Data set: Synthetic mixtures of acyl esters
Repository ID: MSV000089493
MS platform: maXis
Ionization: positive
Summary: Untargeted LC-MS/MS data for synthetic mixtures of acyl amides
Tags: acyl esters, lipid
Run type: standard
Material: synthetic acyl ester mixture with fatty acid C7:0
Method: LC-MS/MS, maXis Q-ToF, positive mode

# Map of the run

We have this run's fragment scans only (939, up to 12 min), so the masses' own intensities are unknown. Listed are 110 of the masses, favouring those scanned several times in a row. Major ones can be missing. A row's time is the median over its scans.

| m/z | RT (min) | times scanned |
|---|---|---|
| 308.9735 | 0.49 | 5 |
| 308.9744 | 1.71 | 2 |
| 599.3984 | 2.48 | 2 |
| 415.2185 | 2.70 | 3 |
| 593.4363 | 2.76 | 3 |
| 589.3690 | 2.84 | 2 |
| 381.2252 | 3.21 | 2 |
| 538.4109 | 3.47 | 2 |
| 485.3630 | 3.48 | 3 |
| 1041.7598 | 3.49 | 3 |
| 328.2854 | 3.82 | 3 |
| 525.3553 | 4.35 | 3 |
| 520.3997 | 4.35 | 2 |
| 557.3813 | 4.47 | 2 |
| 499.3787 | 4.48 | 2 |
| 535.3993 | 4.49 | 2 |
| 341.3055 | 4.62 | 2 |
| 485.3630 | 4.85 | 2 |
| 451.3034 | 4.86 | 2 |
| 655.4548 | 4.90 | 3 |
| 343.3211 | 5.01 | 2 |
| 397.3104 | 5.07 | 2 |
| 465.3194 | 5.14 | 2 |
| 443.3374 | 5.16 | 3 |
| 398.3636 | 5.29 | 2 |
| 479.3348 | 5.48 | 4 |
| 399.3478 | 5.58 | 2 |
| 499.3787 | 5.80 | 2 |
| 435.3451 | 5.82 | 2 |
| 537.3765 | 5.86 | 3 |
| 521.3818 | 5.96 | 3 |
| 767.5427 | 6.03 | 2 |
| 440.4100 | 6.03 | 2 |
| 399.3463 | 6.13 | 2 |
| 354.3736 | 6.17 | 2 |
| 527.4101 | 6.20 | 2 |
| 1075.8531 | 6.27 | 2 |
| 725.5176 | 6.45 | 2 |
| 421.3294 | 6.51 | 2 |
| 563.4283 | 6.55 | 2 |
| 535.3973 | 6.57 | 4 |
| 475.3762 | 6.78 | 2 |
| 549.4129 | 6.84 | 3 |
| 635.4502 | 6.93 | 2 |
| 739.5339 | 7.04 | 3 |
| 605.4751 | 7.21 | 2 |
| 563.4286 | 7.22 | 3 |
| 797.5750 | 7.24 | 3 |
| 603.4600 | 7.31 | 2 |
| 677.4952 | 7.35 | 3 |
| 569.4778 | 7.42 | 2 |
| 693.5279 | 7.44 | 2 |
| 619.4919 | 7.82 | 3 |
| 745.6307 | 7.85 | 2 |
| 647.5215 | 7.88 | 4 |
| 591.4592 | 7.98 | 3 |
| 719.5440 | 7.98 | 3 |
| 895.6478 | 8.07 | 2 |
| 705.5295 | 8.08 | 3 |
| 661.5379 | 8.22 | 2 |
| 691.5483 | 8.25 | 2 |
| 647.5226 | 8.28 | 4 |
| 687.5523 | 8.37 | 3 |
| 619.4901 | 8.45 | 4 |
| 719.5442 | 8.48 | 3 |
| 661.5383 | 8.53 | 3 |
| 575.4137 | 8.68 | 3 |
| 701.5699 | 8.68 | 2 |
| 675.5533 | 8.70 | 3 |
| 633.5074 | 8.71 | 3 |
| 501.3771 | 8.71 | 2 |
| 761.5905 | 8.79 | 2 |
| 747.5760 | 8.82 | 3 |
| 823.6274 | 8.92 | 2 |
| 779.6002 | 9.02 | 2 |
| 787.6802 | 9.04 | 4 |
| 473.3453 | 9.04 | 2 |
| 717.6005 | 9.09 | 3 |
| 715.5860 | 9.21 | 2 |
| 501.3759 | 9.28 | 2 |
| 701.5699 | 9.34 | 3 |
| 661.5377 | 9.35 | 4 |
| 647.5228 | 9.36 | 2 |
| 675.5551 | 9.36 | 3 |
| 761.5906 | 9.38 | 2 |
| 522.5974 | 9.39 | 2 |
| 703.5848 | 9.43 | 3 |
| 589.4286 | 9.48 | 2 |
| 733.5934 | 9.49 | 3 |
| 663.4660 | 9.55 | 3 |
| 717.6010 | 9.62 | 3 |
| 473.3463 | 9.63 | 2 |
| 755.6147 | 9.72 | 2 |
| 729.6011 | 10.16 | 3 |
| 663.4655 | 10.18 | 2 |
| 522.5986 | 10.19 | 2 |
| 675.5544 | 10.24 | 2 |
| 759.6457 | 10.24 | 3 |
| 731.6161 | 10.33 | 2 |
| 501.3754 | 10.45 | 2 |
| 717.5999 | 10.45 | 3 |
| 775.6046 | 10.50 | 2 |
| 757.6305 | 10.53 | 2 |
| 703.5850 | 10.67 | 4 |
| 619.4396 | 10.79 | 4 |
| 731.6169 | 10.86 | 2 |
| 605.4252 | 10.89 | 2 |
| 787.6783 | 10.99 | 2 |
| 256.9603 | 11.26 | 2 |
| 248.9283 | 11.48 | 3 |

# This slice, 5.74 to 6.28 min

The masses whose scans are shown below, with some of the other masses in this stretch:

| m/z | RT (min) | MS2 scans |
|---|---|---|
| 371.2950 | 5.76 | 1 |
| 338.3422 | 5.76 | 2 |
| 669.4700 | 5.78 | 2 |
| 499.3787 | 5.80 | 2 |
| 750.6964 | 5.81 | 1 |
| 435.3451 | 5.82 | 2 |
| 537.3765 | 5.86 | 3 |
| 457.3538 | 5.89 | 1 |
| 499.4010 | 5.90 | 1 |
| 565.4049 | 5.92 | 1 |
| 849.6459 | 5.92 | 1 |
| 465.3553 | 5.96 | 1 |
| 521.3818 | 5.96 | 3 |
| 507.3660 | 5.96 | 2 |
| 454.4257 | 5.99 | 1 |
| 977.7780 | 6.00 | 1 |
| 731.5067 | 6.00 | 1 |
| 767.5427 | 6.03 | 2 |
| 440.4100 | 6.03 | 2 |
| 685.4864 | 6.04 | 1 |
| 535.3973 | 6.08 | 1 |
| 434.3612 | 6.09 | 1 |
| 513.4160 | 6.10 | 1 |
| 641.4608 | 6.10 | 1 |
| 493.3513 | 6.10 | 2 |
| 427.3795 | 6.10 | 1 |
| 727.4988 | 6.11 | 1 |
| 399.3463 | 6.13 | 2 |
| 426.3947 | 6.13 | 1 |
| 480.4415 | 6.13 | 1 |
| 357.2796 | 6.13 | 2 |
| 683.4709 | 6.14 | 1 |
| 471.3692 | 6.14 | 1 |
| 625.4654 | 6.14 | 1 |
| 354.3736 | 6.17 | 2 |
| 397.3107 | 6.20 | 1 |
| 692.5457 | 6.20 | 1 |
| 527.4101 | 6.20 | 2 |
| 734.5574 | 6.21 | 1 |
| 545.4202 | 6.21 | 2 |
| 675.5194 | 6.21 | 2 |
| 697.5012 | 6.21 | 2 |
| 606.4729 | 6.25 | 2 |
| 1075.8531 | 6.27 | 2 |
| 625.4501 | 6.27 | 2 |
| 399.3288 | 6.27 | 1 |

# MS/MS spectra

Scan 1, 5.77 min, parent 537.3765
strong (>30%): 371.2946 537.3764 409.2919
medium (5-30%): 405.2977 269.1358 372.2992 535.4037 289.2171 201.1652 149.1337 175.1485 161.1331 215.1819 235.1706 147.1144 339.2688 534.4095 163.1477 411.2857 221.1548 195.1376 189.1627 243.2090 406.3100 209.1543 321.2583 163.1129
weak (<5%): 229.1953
Composition C29H54NaO7+; not identified further. This scan alone may not settle the call.

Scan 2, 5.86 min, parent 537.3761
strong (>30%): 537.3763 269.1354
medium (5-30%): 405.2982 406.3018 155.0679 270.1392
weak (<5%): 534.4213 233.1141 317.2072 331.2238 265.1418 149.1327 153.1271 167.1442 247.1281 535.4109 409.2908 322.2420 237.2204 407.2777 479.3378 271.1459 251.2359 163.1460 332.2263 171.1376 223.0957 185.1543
Ion C29H54NaO7+, likely [M+Na]+ of C29H54O7; structure open. Confidence 0.94.
Assigned peaks:
149.1327 C11H17+
153.1271 C10H17O+
155.0679 C6H12NaO3+
167.1442 C11H19O+
233.1141 C12H18NaO3+
265.1418 C13H22NaO4+
269.1354 C12H22NaO5+
331.2238 C19H32NaO3+
405.2982 C23H42NaO4+
537.3763 C29H54NaO7+ precursor

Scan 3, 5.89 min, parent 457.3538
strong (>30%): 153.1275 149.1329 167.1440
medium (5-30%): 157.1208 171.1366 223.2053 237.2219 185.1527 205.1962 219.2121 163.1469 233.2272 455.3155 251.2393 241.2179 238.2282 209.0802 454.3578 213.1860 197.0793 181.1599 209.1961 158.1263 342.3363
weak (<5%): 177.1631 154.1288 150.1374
Ion C26H49O6+, likely [M+H]+ of C26H48O6; structure open. Confidence 0.94. Class: Fatty Acyls.
Assigned peaks:
149.1329 C11H17+
153.1275 C10H17O+
167.1440 C11H19O+
177.1631 C13H21+
205.1962 C15H25+
209.0802 C11H13O4+
213.1860 C13H25O2+
223.2053 C15H27O+
233.2272 C17H29+
237.2219 C16H29O+

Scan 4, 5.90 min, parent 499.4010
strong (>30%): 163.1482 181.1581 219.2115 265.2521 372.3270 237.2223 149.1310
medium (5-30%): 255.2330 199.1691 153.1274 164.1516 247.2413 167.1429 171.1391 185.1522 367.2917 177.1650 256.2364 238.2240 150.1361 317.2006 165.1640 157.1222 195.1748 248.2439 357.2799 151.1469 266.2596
Best ion formula, uncertain: C29H55O6+. Confidence 0.82. Class: Fatty Acyls.
Assigned peaks:
153.1274 C10H17O+
157.1222 C9H17O2+
163.1482 C12H19+
165.1640 C12H21+
167.1429 C11H19O+
171.1391 C10H19O2+
181.1581 C12H21O+
195.1748 C13H23O+
199.1691 C12H23O2+
219.2115 C16H27+
237.2223 C16H29O+
247.2413 C18H31+
255.2330 C16H31O2+
265.2521 C18H33O+

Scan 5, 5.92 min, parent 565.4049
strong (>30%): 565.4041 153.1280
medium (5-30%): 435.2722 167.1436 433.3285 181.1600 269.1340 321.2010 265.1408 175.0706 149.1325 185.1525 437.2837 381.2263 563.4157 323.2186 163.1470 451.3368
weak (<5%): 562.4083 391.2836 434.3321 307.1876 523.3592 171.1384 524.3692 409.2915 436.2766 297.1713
Precursor loses C3H6 to 523.3592. By mass alone: 171.1384 C10H19O2+, 167.1436 C11H19O+, 153.1280 C10H17O+, 149.1325 C11H17+.

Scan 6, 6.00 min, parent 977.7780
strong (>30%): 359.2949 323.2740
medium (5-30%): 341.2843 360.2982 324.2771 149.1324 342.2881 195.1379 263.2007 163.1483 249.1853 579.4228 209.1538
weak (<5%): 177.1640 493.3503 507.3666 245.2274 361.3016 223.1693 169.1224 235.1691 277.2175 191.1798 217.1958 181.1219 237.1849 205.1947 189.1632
[2M+H]+ of C31H52O4; a weak lead is CCCCCC=CCC=CCC=CCC=CCCCCCC(=O)OC(CCCCCC)CC(=O)O or something close to it. Another ion of the same compound would help confirm this. Confidence 0.54.
Assigned peaks:
149.1324 C11H17+
163.1483 C12H19+
177.1640 C13H21+
195.1379 C12H19O2+
209.1538 C13H21O2+
245.2274 C18H29+
249.1853 C16H25O2+
263.2007 C17H27O2+
323.2740 C24H35+
341.2843 C24H37O+
359.2949 C24H39O2+
507.3666 C30H51O6+

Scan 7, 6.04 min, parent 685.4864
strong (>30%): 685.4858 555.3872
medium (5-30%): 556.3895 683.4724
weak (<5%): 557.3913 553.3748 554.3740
No confident match or formula.

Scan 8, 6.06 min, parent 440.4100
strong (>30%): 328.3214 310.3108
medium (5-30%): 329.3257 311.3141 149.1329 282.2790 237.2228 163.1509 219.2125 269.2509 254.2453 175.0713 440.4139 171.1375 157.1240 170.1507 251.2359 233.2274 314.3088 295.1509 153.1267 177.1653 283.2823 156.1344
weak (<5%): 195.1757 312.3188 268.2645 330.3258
Ion C27H54NO3+, likely [M+H]+ of C27H53NO3; structure open. Confidence 0.91.
Assigned peaks:
149.1329 C11H17+
153.1267 C10H17O+
171.1375 C10H19O2+
233.2274 C17H29+
268.2645 C17H34NO+
282.2790 C18H36NO+
310.3108 C20H40NO+
328.3214 C20H42NO2+
440.4139 C27H54NO3+ precursor
Chance of each structure for C27H53NO3 [M+H]+:
20-(heptanoylamino)icosanoic acid, CCCCCCC(=O)NCCCCCCCCCCCCCCCCCCCC(=O)O (0.39)
other (0.61)

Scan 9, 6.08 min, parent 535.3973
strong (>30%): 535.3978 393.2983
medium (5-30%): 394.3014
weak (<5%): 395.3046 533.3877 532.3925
Ion C30H56NaO6+, likely [M+Na]+ of C30H56O6; structure open. Confidence 0.90. Class: Fatty Acyls. Another ion of the same compound would help confirm this.
Assigned peaks:
393.2983 C22H42NaO4+
535.3978 C30H56NaO6+ precursor

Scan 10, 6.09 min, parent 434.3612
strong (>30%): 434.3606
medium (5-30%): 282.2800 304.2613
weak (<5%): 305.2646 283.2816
Ion C25H49NNaO3+, likely [M+Na]+ of C25H49NO3; structure open. Confidence 0.92. Class: Fatty Acyls. Another ion of the same compound would help confirm this.
Assigned peaks:
282.2800 C18H36NO+
304.2613 C18H35NNaO+
434.3606 C25H49NNaO3+ precursor

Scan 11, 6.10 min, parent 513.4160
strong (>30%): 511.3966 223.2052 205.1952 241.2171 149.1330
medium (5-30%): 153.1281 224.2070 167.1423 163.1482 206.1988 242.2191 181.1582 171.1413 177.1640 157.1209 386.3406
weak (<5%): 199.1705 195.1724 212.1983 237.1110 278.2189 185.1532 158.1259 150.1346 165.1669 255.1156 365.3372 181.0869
Appears at about the same time as scan 9, and together they fit one molecule, C30H56O6, as [M+Na]+ there and [M+H]+ here. That would make the ion C30H57O6+.
Assigned peaks:
149.1330 C11H17+
153.1281 C10H17O+
163.1482 C12H19+
167.1423 C11H19O+
177.1640 C13H21+
181.1582 C12H21O+
205.1952 C15H25+
223.2052 C15H27O+
241.2171 C15H29O2+

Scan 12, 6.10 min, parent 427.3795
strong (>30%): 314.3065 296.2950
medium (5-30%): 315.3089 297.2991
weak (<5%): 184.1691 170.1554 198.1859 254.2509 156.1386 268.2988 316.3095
Best ion formula, uncertain: C26H51O4+. This scan alone may not settle the call. Some main peaks are unassigned, so the spectrum may be mixed.

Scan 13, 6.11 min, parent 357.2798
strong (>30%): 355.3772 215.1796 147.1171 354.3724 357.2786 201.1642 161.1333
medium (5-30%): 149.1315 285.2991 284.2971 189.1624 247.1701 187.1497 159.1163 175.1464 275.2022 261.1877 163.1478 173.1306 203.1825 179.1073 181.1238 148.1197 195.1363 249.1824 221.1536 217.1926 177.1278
Best ion formula, uncertain: C24H37O2+. May be an in-source fragment.

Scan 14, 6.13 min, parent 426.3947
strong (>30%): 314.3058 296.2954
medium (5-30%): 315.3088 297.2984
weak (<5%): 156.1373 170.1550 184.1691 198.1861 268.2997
Ion C26H52NO3+, likely [M+H]+ of C26H51NO3; structure open. Confidence 0.79. Class: Fatty Acyls.
Assigned peaks:
296.2954 C19H38NO+
314.3058 C19H40NO2+

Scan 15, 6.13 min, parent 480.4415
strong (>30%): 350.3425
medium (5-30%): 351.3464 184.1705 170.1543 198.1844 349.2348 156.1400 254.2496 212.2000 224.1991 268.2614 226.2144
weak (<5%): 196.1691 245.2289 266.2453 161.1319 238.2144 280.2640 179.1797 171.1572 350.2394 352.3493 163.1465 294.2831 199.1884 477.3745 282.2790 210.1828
Best ion formula, uncertain: C30H58NO3+. Confidence 0.82.
Assigned peaks:
161.1319 C12H17+
170.1543 C10H20NO+
184.1705 C11H22NO+
196.1691 C12H22NO+
350.3425 C23H44NO+

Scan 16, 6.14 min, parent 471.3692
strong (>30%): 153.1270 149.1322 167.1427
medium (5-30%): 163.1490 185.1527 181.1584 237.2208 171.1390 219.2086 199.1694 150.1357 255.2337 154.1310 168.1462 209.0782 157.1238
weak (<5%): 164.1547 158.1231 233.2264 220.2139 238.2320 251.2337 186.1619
Composition C27H51O6+; not identified further. Confidence 1.00. Class: Fatty Acyls.
Assigned peaks:
149.1322 C11H17+
153.1270 C10H17O+
163.1490 C12H19+
167.1427 C11H19O+
171.1390 C10H19O2+
181.1584 C12H21O+
199.1694 C12H23O2+
233.2264 C17H29+
237.2208 C16H29O+

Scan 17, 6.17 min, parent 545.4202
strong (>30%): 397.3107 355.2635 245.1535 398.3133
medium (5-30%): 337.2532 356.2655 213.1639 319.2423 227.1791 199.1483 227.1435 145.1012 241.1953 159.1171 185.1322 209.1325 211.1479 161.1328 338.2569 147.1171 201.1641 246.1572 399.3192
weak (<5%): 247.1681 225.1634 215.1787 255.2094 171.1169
Composition C34H57O5+; not identified further. Confidence 0.99. Class: Steroids and steroid derivatives.
Assigned peaks:
145.1012 C11H13+
147.1171 C11H15+
159.1171 C12H15+
161.1328 C12H17+
171.1169 C13H15+
185.1322 C14H17+
199.1483 C15H19+
201.1641 C15H21+
209.1325 C16H17+
211.1479 C16H19+
213.1639 C16H21+
215.1787 C16H23+
225.1634 C17H21+
227.1435 C16H19O+
227.1791 C17H23+
241.1953 C18H25+
245.1535 C16H21O2+
355.2635 C24H35O2+
397.3107 C27H41O2+

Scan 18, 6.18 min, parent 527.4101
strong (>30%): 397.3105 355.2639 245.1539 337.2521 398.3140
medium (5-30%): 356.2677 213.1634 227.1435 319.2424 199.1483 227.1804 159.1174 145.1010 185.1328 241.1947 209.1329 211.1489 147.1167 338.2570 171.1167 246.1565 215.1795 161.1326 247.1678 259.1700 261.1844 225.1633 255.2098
[M+H-2H2O]+ of C34H58O6; a weak lead is CCCCCCCCCC(=O)OC1CCC2(C)C(C1)CC(O)C1C2CC(O)C2(C)C(C(C)CCC(=O)O)CCC12 or something close to it. Confidence 0.50. Class: Steroids and steroid derivatives.
Assigned peaks:
145.1010 C11H13+
147.1167 C11H15+
159.1174 C12H15+
161.1326 C12H17+
171.1167 C13H15+
185.1328 C14H17+
199.1483 C15H19+
209.1329 C16H17+
211.1489 C16H19+
213.1634 C16H21+
215.1795 C16H23+
225.1633 C17H21+
227.1435 C16H19O+
227.1804 C17H23+
241.1947 C18H25+
245.1539 C16H21O2+
259.1700 C17H23O2+
261.1844 C17H25O2+
337.2521 C24H33O+
355.2639 C24H35O2+
397.3105 C27H41O2+
Chance of each structure:
CCCCCCCCCC(=O)OC1CCC2(C)C(C1)CC(O)C1C2CC(O)C2(C)C(C(C)CCC(=O)O)CCC12 as [M+H-2H2O]+ (0.28)
CC(C)=CCCC(C)=CCOC(=O)CCC(C)C1CCC2C3C(O)CC4CC(O)CCC4(C)C3CC(O)C12C as [M+H-H2O]+ (0.04)
CCCCCC=CC=CCOC(=O)CCC(C)C1CCC2C3C(O)CC4CC(O)CCC4(C)C3CC(O)C12C as [M+H-H2O]+ (in silico) (0.03)
other (0.65)

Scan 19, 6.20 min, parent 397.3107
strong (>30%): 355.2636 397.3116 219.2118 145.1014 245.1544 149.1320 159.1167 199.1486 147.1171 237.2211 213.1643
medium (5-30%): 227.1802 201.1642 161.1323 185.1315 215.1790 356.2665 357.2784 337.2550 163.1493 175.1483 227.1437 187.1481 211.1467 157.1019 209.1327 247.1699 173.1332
Best ion formula, uncertain: C27H41O2+. Confidence 0.50.
Assigned peaks:
145.1014 C11H13+
147.1171 C11H15+
149.1320 C11H17+
157.1019 C12H13+
159.1167 C12H15+
161.1323 C12H17+
173.1332 C13H17+
175.1483 C13H19+
187.1481 C14H19+
199.1486 C15H19+
201.1642 C15H21+
209.1327 C16H17+
213.1643 C16H21+
215.1790 C16H23+
219.2118 C16H27+
227.1437 C16H19O+
227.1802 C17H23+
237.2211 C16H29O+
245.1544 C16H21O2+
247.1699 C16H23O2+
355.2636 C24H35O2+ (C3H6 lost)
357.2784 C24H37O2+ (C3H4 lost)
397.3116 C27H41O2+ precursor

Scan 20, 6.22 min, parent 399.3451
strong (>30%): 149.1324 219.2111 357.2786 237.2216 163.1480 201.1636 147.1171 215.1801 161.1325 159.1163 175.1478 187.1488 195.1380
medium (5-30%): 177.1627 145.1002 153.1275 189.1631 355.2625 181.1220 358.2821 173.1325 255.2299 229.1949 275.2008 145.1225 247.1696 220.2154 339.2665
Best ion formula, uncertain: C24H47O4+. This scan alone may not settle the call. Confidence 0.53.
Assigned peaks:
145.1225 C8H17O2+
147.1171 C11H15+
149.1324 C11H17+
153.1275 C10H17O+
159.1163 C12H15+
161.1325 C12H17+
163.1480 C12H19+
173.1325 C13H17+
175.1478 C13H19+
181.1220 C11H17O2+
187.1488 C14H19+
189.1631 C14H21+
195.1380 C12H19O2+
201.1636 C15H21+
215.1801 C16H23+
219.2111 C16H27+
237.2216 C16H29O+

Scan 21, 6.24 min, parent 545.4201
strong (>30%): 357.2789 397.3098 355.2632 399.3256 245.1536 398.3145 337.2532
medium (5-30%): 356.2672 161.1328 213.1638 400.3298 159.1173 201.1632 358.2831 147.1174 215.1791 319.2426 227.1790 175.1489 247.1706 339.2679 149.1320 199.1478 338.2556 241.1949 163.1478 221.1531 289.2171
Elutes with scan 18, and together they fit one molecule, C34H58O6, as [M+H-2H2O]+ there and [M+H-H2O]+ here. So this ion is probably C34H57O5+.
Assigned peaks:
147.1174 C11H15+
149.1320 C11H17+
159.1173 C12H15+
161.1328 C12H17+
163.1478 C12H19+
175.1489 C13H19+
199.1478 C15H19+
201.1632 C15H21+
213.1638 C16H21+
215.1791 C16H23+
221.1531 C14H21O2+
227.1790 C17H23+
241.1949 C18H25+
245.1536 C16H21O2+
247.1706 C16H23O2+
289.2171 C19H29O2+
339.2679 C24H35O+
355.2632 C24H35O2+
357.2789 C24H37O2+
397.3098 C27H41O2+
399.3256 C27H43O2+

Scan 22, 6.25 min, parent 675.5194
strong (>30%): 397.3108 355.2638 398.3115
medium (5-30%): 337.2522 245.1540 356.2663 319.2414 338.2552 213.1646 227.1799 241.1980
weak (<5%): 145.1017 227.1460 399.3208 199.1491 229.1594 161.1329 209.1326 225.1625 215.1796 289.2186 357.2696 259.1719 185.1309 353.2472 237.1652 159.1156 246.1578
Best ion formula, uncertain: C41H71O7+. Confidence 0.63.
Assigned peaks:
145.1017 C11H13+
199.1491 C15H19+
213.1646 C16H21+
227.1799 C17H23+
245.1540 C16H21O2+
319.2414 C24H31+
337.2522 C24H33O+
355.2638 C24H35O2+
397.3108 C27H41O2+

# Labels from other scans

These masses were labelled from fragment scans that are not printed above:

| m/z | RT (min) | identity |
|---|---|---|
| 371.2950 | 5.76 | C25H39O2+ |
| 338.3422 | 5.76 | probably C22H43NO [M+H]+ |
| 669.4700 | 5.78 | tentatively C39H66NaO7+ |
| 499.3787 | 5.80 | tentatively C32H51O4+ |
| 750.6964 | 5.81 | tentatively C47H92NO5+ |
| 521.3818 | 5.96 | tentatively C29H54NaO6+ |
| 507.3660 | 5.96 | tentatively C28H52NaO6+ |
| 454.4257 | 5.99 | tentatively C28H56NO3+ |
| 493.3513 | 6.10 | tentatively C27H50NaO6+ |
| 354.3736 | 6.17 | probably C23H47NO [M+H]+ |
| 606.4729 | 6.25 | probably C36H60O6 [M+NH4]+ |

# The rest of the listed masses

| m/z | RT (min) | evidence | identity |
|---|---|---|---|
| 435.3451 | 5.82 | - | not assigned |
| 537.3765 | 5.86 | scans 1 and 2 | probably C29H54O7 [M+Na]+ |
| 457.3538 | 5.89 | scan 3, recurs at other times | probably C26H48O6 [M+H]+ (perhaps background, or a peak's tail) |
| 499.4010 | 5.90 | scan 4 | tentatively C29H55O6+ |
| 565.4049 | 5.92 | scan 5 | not assigned |
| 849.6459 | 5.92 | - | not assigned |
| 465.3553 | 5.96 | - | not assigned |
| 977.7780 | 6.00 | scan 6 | tentatively CCCCCC=CCC=CCC=CCC=CCCCCCC(=O)OC(CCCCCC)CC(=O)O or an isomer, C31H52O4 [2M+H]+ |
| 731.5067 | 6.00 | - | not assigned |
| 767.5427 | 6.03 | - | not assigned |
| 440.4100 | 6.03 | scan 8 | probably C27H53NO3 [M+H]+ |
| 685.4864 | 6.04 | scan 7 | not assigned |
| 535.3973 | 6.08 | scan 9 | probably C30H56O6 [M+Na]+ |
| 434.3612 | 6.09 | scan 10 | probably C25H49NO3 [M+Na]+ |
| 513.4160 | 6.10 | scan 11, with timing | probably [M+H]+ of the molecule that gives 535.3973 (C30H56O6) |
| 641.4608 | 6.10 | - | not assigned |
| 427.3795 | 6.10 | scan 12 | tentatively C26H51O4+ (the spectrum may be mixed) |
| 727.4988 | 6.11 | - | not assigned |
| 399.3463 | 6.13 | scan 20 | tentatively C24H47O4+ |
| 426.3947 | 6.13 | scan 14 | probably C26H51NO3 [M+H]+ |
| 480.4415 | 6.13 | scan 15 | tentatively C30H58NO3+ |
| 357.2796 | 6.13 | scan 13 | tentatively C24H37O2+ |
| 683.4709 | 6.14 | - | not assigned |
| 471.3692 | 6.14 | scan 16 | C27H51O6+ |
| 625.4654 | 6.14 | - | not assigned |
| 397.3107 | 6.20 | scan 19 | tentatively C27H41O2+ |
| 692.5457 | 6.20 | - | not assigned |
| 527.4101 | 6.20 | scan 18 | tentatively CCCCCCCCCC(=O)OC1CCC2(C)C(C1)CC(O)C1C2CC(O)C2(C)C(C(C)CCC(=O)O)CCC12 or an isomer, C34H58O6 [M+H-2H2O]+ |
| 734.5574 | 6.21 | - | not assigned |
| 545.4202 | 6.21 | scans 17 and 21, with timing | probably [M+H-H2O]+ of the molecule that gives 527.4101 (C34H58O6) |
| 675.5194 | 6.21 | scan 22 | tentatively C41H71O7+ |
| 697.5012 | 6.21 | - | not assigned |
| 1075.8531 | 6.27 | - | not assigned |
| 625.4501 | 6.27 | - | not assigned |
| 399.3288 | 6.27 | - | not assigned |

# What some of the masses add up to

- At 6.08 min, 2 masses probably come from one molecule, C30H56O6: 535.3973 [M+Na]+ and 513.4160 [M+H]+.
- At 6.20 min, 2 masses probably come from one molecule, tentatively CCCCCCCCCC(=O)OC1CCC2(C)C(C1)CC(O)C1C2CC(O)C2(C)C(C(C)CCC(=O)O)CCC12 or an isomer (C34H58O6): 527.4101 [M+H-2H2O]+ and 545.4202 [M+H-H2O]+.